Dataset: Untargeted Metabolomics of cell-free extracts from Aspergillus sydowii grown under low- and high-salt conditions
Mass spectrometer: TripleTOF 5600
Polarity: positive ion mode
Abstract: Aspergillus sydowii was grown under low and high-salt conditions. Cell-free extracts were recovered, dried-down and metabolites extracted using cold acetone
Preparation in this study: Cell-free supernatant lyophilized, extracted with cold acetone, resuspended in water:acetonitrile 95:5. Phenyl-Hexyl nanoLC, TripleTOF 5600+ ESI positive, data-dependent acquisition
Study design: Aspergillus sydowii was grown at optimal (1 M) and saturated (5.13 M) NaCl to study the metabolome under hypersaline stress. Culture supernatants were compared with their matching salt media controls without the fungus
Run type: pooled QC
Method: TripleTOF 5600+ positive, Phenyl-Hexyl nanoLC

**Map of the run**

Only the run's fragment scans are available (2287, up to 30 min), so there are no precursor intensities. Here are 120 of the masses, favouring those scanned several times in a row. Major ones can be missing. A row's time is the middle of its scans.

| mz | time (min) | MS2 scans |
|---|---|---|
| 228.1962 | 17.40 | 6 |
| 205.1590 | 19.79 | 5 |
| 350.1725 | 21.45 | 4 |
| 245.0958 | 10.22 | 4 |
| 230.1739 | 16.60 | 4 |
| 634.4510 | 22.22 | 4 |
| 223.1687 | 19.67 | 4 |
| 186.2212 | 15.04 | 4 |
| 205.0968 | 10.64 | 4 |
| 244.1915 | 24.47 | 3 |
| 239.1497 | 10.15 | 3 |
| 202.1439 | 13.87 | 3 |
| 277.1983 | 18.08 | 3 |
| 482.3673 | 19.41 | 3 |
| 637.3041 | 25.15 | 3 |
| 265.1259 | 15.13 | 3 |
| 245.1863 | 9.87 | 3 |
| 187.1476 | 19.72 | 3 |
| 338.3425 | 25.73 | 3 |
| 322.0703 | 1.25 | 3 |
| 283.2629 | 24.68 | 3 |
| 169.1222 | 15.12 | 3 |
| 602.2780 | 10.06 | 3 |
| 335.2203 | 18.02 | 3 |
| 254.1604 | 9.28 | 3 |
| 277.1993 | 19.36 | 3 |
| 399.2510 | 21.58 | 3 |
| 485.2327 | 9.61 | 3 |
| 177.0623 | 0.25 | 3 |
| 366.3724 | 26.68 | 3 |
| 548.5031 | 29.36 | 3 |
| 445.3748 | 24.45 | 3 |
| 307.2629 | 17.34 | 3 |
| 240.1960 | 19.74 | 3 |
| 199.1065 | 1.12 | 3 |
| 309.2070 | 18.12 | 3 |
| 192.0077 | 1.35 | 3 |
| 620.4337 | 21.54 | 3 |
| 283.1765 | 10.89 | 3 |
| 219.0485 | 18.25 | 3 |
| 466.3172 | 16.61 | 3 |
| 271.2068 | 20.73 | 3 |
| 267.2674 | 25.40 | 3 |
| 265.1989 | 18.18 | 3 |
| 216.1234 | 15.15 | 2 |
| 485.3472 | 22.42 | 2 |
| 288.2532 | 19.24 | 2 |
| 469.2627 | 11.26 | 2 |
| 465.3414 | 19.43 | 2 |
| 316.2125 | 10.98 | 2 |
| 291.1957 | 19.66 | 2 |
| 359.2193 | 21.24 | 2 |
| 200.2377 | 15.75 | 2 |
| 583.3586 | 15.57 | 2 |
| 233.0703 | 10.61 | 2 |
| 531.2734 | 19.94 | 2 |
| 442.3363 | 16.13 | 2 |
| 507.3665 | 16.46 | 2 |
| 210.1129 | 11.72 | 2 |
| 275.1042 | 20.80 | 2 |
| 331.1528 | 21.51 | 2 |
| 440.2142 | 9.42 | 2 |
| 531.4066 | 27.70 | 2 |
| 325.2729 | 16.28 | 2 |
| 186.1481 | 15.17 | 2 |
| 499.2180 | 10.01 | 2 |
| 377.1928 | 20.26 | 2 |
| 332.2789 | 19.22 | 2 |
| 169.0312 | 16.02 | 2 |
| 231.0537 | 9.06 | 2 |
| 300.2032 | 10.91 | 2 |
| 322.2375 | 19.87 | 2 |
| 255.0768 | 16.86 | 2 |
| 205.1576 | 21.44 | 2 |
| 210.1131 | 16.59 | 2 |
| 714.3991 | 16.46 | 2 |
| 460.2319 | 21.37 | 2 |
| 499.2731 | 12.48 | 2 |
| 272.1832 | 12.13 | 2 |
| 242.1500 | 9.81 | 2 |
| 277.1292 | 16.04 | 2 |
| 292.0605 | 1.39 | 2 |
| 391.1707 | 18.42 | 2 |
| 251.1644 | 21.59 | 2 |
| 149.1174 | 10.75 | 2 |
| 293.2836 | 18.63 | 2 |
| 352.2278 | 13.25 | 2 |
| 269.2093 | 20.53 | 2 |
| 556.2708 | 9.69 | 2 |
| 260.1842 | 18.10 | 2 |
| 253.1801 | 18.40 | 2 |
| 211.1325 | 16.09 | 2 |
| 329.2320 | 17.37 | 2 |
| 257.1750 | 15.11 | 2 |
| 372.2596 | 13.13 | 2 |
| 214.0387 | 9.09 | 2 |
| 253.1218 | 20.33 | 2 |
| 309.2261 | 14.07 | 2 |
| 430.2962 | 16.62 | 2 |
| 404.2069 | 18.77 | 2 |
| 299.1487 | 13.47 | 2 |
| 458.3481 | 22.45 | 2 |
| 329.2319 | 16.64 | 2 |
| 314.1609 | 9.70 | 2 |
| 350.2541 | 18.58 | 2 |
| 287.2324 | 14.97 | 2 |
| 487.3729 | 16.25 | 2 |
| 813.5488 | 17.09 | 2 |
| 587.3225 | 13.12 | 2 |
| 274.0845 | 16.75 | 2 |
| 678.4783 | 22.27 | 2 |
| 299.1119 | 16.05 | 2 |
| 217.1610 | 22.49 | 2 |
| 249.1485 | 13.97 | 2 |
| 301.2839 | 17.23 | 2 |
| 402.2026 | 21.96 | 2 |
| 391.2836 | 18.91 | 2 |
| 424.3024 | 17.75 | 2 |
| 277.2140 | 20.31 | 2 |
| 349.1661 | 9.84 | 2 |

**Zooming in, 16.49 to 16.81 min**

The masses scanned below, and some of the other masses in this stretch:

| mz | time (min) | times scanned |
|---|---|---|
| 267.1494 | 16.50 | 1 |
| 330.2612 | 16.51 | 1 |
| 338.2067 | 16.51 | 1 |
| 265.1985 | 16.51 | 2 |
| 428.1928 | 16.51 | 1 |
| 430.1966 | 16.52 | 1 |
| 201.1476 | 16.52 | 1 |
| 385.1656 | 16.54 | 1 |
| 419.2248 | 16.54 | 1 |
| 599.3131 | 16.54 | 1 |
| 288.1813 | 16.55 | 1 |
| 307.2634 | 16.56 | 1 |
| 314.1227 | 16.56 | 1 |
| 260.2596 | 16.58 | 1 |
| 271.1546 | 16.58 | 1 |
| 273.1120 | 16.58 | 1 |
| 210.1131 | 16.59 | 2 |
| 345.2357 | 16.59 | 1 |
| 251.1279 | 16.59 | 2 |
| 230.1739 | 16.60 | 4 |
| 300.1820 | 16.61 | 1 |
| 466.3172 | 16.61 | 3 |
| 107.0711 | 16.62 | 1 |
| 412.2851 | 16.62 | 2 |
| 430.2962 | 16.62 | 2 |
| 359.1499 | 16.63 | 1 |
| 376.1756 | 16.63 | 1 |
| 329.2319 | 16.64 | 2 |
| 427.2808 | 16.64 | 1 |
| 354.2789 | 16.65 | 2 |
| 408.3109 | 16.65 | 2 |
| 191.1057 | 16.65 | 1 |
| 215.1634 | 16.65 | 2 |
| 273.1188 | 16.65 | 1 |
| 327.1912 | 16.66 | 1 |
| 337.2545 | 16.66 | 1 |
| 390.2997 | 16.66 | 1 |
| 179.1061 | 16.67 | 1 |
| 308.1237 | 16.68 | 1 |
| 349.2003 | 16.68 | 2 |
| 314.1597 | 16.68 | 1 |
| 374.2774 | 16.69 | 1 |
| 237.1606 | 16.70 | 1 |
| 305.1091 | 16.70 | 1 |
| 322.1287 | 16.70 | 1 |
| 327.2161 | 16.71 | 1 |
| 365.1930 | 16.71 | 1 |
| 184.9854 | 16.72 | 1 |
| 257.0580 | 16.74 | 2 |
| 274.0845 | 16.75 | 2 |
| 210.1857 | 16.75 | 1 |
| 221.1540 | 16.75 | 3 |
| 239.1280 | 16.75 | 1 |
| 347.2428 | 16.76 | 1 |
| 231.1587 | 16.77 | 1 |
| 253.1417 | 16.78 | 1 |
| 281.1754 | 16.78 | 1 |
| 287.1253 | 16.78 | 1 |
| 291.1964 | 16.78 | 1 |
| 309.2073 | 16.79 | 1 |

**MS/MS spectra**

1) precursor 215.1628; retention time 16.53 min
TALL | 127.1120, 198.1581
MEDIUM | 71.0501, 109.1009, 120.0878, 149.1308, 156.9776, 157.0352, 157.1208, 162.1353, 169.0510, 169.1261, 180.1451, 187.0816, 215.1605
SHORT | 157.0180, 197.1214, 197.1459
Ion formula probably C12H23O3+. This scan alone may not settle the call.

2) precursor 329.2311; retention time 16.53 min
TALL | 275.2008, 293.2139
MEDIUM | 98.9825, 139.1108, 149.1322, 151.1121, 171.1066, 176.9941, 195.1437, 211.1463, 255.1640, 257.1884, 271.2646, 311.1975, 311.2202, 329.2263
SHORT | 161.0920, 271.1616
Ion formula probably C18H33O5+.
Peak assignments: m/z 139.1108 C9H15O+; m/z 149.1322 C11H17+; m/z 151.1121 C10H15O+; m/z 257.1884 C18H25O+; m/z 275.2008 C18H27O2+ (3 H2O lost); m/z 293.2139 C18H29O3+ (2 H2O lost); m/z 311.2202 C18H31O4+ (H2O lost)

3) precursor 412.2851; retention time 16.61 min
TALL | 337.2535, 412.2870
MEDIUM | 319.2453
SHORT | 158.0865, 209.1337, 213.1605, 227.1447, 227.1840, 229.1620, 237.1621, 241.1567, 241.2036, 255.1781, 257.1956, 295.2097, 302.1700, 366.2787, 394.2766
The ion is C26H38NO3+. Possibly formed in the source.
Peak assignments: m/z 209.1337 C16H17+; m/z 227.1447 C16H19O+; m/z 319.2453 C24H31+ (C2H7NO3 lost); m/z 337.2535 C24H33O+ (C2H5NO2 lost); m/z 366.2787 C25H36NO+ (CH2O2 lost); m/z 412.2870 C26H38NO3+ precursor

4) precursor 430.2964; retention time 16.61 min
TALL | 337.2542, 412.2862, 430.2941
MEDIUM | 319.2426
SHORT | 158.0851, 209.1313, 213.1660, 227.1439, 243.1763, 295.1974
[M+H-2H2O]+ of C26H43NO6, probably glycocholic acid, CC(CCC(=O)NCC(=O)O)C1CCC2C3C(O)CC4CC(O)CCC4(C)C3CC(O)C12C. Likely class: Steroids and steroid derivatives.
Peak assignments: m/z 209.1313 C16H17+; m/z 227.1439 C16H19O+; m/z 319.2426 C24H31+; m/z 337.2542 C24H33O+ (C2H7NO3 lost); m/z 412.2862 C26H38NO3+ (H2O lost); m/z 430.2941 C26H40NO4+ precursor
Possible structures for C26H43NO6 [M+H-2H2O]+ (probability): 87% glycocholic acid, CC(CCC(=O)NCC(=O)O)C1CCC2C3C(O)CC4CC(O)CCC4(C)C3CC(O)C12C; 13% not listed

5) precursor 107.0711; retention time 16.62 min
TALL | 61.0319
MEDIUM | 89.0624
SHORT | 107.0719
The ion is C4H11O3+. This scan alone may not settle the call. Much of the strong signal is not assigned to this ion.

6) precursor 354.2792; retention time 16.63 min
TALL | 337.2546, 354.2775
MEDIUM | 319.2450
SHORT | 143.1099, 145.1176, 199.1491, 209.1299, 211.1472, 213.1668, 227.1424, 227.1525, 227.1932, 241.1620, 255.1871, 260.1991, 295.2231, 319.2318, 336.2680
Likely formula C24H39NO3 ([M+H-2H2O]+, ion C24H36NO+). Likely class: Steroids and steroid derivatives.
Peak assignments: m/z 199.1491 C15H19+; m/z 211.1472 C16H19+; m/z 227.1424 C16H19O+; m/z 241.1620 C17H21O+; m/z 319.2450 C24H31+ (H2O + NH3 lost); m/z 336.2680 C24H34N+ (H2O lost); m/z 337.2546 C24H33O+ (NH3 lost); m/z 354.2775 C24H36NO+ precursor
Possible structures for C24H39NO3 [M+H-2H2O]+ (probability): 22% CC(CCC(N)=O)C1CCC2=C3CCC4CC(O)CCC4(C)C3CC(O)C21C; 9% CC(CCC(N)=O)C1CCC2C3C(=O)CC4CC(O)CCC4(C)C3CCC12C; 69% not listed

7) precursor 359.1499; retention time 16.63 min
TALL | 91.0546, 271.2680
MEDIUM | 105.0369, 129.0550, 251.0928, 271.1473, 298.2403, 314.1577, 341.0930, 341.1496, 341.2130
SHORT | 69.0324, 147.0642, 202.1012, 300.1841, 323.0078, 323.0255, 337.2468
Ion formula probably C20H23O6+. This scan alone may not settle the call.

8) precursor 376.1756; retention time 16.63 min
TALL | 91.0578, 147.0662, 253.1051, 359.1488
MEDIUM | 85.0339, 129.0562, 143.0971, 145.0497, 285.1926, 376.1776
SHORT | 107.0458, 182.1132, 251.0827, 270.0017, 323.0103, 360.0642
Ion formula probably C20H26NO6+. The call may need more than this one scan.
Peak assignments: m/z 129.0562 C6H9O3+; m/z 145.0497 C6H9O4+; m/z 147.0662 C6H11O4+; m/z 359.1488 C20H23O6+ (NH3 lost); m/z 376.1776 C20H26NO6+ precursor

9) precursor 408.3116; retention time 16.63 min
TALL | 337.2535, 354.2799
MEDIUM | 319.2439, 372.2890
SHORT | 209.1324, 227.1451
[M+H]+ of C24H41NO4; best candidate, uncertain: CC(CCC(N)=O)C1CCC2C3C(O)CC4CC(O)CCC4(C)C3CC(O)C12C. Likely class: Steroids and steroid derivatives.
Peak assignments: m/z 319.2439 C24H31+; m/z 337.2535 C24H33O+; m/z 354.2799 C24H36NO+ (3 H2O lost); m/z 372.2890 C24H38NO2+ (2 H2O lost)
Possible structures for C24H41NO4 [M+H]+ (probability): 56% CC(CCC(N)=O)C1CCC2C3C(O)CC4CC(O)CCC4(C)C3CC(O)C12C; 6% CC(CCC(=O)O)C1CCC2C3C(O)CC4CC(N)CCC4(C)C3CC(O)C12C; 38% not listed

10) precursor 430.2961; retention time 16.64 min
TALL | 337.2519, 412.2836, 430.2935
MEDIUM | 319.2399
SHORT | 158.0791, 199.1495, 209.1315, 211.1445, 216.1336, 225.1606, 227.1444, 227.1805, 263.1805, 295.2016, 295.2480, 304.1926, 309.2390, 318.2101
Comes out with scan 9, and the two masses fit one molecule, C24H41NO4, as [M+H]+ there and [M+Na]+ here. Without that clue: [M+H-2H2O]+ of C26H43NO6, probably glycocholic acid, CC(CCC(=O)NCC(=O)O)C1CCC2C3C(O)CC4CC(O)CCC4(C)C3CC(O)C12C. Likely class: Steroids and steroid derivatives.
Peak assignments: m/z 209.1315 C16H17+; m/z 227.1444 C16H19O+; m/z 337.2519 C24H33O+ (C2H7NO3 lost); m/z 412.2836 C26H38NO3+ (H2O lost); m/z 430.2935 C26H40NO4+ precursor
Possible structures for C26H43NO6 [M+H-2H2O]+ (probability): 86% glycocholic acid, CC(CCC(=O)NCC(=O)O)C1CCC2C3C(O)CC4CC(O)CCC4(C)C3CC(O)C12C; 14% not listed

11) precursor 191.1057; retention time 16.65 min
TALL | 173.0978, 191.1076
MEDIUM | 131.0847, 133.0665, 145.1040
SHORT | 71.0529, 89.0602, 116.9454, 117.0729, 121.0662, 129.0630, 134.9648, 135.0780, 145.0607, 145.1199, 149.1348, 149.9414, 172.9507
Ion formula probably C12H15O2+. Possibly formed in the source.
Peak assignments: m/z 121.0662 C8H9O+ (C4H6O lost); m/z 131.0847 C10H11+ (C2H4O2 lost); m/z 133.0665 C9H9O+ (C3H6O lost); m/z 173.0978 C12H13O+ (H2O lost); m/z 191.1076 C12H15O2+ precursor

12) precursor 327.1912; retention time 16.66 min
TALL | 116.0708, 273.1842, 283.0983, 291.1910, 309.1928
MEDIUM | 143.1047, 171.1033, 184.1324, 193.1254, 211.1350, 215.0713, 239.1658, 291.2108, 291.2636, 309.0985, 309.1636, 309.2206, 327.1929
Ion formula probably C16H27N2O5+. This scan alone may not settle the call.

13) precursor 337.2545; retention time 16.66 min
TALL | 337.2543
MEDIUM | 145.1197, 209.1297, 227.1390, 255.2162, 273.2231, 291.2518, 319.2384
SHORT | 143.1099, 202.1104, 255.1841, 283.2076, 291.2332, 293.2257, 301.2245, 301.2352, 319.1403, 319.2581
Ion formula probably C24H33O+. Possibly formed in the source.

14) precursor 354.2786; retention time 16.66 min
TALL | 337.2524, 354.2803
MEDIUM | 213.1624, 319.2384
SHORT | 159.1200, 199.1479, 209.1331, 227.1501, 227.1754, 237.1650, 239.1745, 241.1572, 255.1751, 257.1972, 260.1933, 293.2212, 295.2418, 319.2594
Likely formula C24H39NO3 ([M+H-2H2O]+, ion C24H36NO+). Likely class: Steroids and steroid derivatives.
Peak assignments: m/z 199.1479 C15H19+; m/z 209.1331 C16H17+; m/z 213.1624 C16H21+; m/z 237.1650 C18H21+; m/z 241.1572 C17H21O+; m/z 337.2524 C24H33O+ (NH3 lost); m/z 354.2803 C24H36NO+ precursor
Possible structures for C24H39NO3 [M+H-2H2O]+ (probability): 22% CC(CCC(N)=O)C1CCC2=C3CCC4CC(O)CCC4(C)C3CC(O)C21C; 9% CC(CCC(N)=O)C1CCC2C3C(=O)CC4CC(O)CCC4(C)C3CCC12C; 69% not listed

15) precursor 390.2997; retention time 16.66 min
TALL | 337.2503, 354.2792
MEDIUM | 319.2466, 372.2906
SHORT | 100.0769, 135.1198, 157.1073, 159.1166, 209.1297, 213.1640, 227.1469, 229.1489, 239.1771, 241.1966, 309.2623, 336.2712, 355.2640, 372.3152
Elutes with scan 9, and together they fit one molecule, C24H41NO4, as [M+H]+ there and [M+H-H2O]+ here. So this ion is probably C24H40NO3+.
Peak assignments: m/z 336.2712 C24H34N+ (3 H2O lost); m/z 354.2792 C24H36NO+ (2 H2O lost); m/z 355.2640 C24H35O2+ (H2O + NH3 lost); m/z 372.2906 C24H38NO2+ (H2O lost)

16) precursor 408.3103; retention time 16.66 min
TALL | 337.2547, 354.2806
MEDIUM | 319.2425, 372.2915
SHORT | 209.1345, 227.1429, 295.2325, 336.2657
[M+H]+ of C24H41NO4; best candidate, uncertain: CC(CCC(N)=O)C1CCC2C3C(O)CC4CC(O)CCC4(C)C3CC(O)C12C. Likely class: Steroids and steroid derivatives.
Peak assignments: m/z 209.1345 C16H17+; m/z 319.2425 C24H31+; m/z 337.2547 C24H33O+; m/z 354.2806 C24H36NO+ (3 H2O lost); m/z 372.2915 C24H38NO2+ (2 H2O lost)
Possible structures for C24H41NO4 [M+H]+ (probability): 56% CC(CCC(N)=O)C1CCC2C3C(O)CC4CC(O)CCC4(C)C3CC(O)C12C; 6% CC(CCC(=O)O)C1CCC2C3C(O)CC4CC(N)CCC4(C)C3CC(O)C12C; 38% not listed

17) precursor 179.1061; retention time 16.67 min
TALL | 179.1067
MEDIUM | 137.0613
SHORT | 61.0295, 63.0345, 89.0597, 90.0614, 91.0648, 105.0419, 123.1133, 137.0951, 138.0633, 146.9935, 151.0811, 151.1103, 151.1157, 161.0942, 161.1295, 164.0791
Likely formula C11H14O2 ([M+H]+, ion C11H15O2+).
Peak assignments: m/z 61.0295 C2H5O2+; m/z 137.0613 C8H9O2+ (C3H6 lost); m/z 137.0951 C9H13O+ (C2H2O lost); m/z 179.1067 C11H15O2+ precursor

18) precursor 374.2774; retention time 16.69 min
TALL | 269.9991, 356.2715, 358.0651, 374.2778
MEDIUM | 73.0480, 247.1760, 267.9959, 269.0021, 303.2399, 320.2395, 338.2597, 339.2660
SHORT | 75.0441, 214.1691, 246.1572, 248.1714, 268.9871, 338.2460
Ion formula probably C24H37O3+. What was isolated is the M+1 isotope of that ion.

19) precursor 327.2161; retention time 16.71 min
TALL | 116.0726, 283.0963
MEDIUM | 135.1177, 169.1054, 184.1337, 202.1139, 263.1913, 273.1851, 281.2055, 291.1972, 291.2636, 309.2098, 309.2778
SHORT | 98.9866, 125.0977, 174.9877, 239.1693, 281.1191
The ion is C18H31O5+. This scan alone may not settle the call.

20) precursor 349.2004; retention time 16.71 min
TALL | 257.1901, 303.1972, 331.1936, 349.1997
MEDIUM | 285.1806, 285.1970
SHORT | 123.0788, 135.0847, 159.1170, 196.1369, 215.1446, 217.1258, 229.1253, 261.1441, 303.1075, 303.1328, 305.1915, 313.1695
Likely formula C20H28O5 ([M+H]+, ion C20H29O5+).
Peak assignments: m/z 159.1170 C12H15+; m/z 215.1446 C15H19O+; m/z 229.1253 C15H17O2+; m/z 257.1901 C18H25O+ (C2H4O4 lost); m/z 303.1972 C19H27O3+ (CH2O2 lost); m/z 331.1936 C20H27O4+ (H2O lost); m/z 349.1997 C20H29O5+ precursor
Possible structures for C20H28O5 [M+H]+ (probability): 14% Gibberellin A53, C=C1CC23CC1(O)CCC2C1(C)CCCC(C)(C(=O)O)C1C3C(=O)O; 9% C=C1C(=O)OC23CCC4C(C)(C(=O)O)CCCC4(C)C2CCC1(O)C3; 77% not listed

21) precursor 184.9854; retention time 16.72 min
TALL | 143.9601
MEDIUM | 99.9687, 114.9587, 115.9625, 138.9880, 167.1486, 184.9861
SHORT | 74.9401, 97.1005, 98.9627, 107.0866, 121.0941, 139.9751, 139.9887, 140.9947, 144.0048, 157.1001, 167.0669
Reads as inorganic or metal-containing ion.

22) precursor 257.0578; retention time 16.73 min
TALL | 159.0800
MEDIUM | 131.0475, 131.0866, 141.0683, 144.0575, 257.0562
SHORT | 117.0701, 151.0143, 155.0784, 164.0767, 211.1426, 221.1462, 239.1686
Ion formula probably C11H14O5P+.
Peak assignments: m/z 131.0866 C10H11+; m/z 159.0800 C11H11O+ (H3PO4 lost); m/z 257.0562 C11H14O5P+ precursor

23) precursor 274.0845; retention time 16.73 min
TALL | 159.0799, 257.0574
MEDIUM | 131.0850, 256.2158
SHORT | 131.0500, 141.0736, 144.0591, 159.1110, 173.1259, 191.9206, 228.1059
Ion formula probably C12H17ClNO4+.
Peak assignments: m/z 131.0500 C9H7O+; m/z 131.0850 C10H11+; m/z 159.0799 C11H11O+; m/z 257.0574 C12H14ClO4+ (NH3 lost)

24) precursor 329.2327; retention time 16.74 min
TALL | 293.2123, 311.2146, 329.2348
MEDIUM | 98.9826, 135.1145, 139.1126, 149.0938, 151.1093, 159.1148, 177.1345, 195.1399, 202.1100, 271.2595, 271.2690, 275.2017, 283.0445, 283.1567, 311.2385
Ion formula probably C18H33O5+. Likely class: Fatty Acyls.
Peak assignments: m/z 139.1126 C9H15O+; m/z 195.1399 C12H19O2+; m/z 275.2017 C18H27O2+ (3 H2O lost); m/z 293.2123 C18H29O3+ (2 H2O lost); m/z 329.2348 C18H33O5+ precursor

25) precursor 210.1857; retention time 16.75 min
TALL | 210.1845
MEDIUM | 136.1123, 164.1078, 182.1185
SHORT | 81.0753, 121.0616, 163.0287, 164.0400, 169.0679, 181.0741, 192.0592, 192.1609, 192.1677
Ion formula probably C13H24NO+. Another ion of the same compound would help confirm this.

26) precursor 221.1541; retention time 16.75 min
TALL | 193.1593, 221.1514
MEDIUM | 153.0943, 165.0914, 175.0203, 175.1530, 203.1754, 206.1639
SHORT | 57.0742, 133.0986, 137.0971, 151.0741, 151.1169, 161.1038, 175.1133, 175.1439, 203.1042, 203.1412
Losses from the precursor: CO to 193.1593, C2H6O to 175.1133, C4H8 to 165.0914. Candidate ion formulas, none certain: C14H21O2+, score 0.52. Under C14H21O2+: assigned ions: 193.1593 C13H21O+, 175.1133 C12H15O+, 165.0914 C10H13O2+, 137.0971 C9H13O+.

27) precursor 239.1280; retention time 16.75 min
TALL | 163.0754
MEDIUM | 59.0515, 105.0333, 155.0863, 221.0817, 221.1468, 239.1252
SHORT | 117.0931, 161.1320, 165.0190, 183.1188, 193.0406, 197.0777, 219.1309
Likely formula C13H18O4 ([M+H]+, ion C13H19O4+). This scan alone may not settle the call.
Peak assignments: m/z 105.0333 C7H5O+; m/z 155.0863 C12H11+; m/z 163.0754 C10H11O2+ (C3H8O2 lost)
Possible structures for C13H18O4 [M+H]+ (probability): 11% 1-(2-hydroxypropoxy)propan-2-yl benzoate, CC(O)COCC(C)OC(=O)c1ccccc1; 7% 1-(1-hydroxypropan-2-yloxy)propan-2-yl benzoate, CC(CO)OCC(C)OC(=O)c1ccccc1; 82% not listed

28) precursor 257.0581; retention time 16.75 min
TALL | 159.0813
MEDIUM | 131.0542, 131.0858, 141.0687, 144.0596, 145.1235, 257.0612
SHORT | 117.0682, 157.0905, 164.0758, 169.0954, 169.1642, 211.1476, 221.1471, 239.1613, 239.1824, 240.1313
Losses from the precursor: H3PO4 to 159.0813. Candidate ion formulas, none certain: C11H14O5P+, score 0.26.

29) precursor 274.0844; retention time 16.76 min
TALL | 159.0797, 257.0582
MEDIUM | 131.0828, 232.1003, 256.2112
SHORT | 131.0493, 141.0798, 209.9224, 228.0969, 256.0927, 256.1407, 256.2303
Losses from the precursor: NH3 to 257.0582. Candidate ion formulas, none certain: C10H16N3O4S+, score 0.61; C13H12N3O4+, score 0.15. The first would be C10H15N3O4S as [M+H]+. Under C10H16N3O4S+: assigned product ions: 257.0582 C10H13N2O4S+, 131.0828 C5H11N2O2+.

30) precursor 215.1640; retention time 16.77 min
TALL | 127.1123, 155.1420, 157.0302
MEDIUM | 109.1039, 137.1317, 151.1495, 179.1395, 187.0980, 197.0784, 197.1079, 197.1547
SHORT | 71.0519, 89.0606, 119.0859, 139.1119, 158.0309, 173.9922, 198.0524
Losses from the precursor: H2O to 197.1547, C2H4O2 to 155.1420, CH2O2 + H2O to 151.1495. Small ions: 151.1495 C11H19+.

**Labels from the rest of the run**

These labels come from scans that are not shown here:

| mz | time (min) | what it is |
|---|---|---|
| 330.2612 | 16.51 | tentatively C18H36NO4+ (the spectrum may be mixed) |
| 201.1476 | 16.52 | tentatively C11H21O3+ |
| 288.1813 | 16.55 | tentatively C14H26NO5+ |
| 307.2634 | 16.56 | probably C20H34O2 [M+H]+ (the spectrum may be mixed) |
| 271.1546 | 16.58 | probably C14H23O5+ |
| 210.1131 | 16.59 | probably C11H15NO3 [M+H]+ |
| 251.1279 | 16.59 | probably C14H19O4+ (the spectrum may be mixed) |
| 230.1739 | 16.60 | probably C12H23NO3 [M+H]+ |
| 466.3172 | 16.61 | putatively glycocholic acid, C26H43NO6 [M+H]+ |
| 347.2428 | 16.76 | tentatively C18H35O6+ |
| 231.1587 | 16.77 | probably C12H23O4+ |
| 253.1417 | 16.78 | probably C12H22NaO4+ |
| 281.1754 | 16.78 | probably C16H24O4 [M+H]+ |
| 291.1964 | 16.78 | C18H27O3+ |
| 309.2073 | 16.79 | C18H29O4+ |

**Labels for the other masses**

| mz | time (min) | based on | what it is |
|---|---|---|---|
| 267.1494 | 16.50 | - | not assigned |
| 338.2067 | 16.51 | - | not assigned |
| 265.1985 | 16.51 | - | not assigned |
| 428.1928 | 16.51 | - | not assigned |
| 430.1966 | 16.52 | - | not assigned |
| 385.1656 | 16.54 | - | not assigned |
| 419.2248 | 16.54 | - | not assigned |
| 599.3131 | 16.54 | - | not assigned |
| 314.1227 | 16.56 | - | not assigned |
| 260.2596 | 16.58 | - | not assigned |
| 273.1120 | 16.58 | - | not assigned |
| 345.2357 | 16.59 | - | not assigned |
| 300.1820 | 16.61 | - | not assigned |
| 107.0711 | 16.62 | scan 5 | probably C4H11O3+ (the spectrum may be mixed) |
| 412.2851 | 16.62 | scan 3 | C26H38NO3+ |
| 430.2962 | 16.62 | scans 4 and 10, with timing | probably [M+H-2H2O]+ of the molecule that gives 466.3172 (putatively glycocholic acid) |
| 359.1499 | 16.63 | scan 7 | tentatively C20H23O6+ |
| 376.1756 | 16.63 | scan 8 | tentatively C20H26NO6+ |
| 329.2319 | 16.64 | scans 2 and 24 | tentatively C18H33O5+ |
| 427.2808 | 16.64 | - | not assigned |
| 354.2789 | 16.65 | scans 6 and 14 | probably C24H39NO3 [M+H-2H2O]+ |
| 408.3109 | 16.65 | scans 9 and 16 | tentatively CC(CCC(N)=O)C1CCC2C3C(O)CC4CC(O)CCC4(C)C3CC(O)C12C, C24H41NO4 [M+H]+ |
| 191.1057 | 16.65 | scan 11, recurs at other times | tentatively C12H15O2+ (perhaps background, or a peak's tail) |
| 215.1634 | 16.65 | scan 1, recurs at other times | tentatively C12H23O3+ (perhaps background, or a peak's tail) |
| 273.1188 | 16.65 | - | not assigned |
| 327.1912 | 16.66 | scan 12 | tentatively C16H27N2O5+ |
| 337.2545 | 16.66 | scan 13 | tentatively C24H33O+ |
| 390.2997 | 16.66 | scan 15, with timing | probably [M+H-H2O]+ of the molecule that gives 408.3109 (C24H41NO4) |
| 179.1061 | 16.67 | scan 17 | probably C11H14O2 [M+H]+ |
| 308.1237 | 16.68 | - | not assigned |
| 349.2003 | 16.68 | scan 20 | probably C20H28O5 [M+H]+ |
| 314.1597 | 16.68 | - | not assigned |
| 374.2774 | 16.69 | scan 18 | perhaps an isotope peak of C24H37O3+ |
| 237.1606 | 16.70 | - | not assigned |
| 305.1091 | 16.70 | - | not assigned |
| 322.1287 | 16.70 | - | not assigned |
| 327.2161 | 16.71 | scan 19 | probably C18H31O5+ |
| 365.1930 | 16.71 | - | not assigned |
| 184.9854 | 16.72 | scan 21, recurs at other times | probably an inorganic or metal-containing ion (perhaps background, or a peak's tail) |
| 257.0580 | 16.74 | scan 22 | tentatively C11H14O5P+ |
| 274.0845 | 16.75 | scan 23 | tentatively C12H17ClNO4+ |
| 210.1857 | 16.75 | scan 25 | tentatively C13H24NO+ |
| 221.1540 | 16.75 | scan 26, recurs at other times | not assigned (perhaps background, or a peak's tail) |
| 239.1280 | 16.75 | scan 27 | probably C13H18O4 [M+H]+ |
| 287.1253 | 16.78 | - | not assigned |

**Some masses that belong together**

- At 16.61 min, 2 masses probably come from one molecule, putatively glycocholic acid (C26H43NO6): 466.3172 [M+H]+ and 430.2962 [M+H-2H2O]+.
- At 16.65 min, 2 masses probably come from one molecule, tentatively CC(CCC(N)=O)C1CCC2C3C(O)CC4CC(O)CCC4(C)C3CC(O)C12C (C24H41NO4): 408.3109 [M+H]+ and 390.2997 [M+H-H2O]+.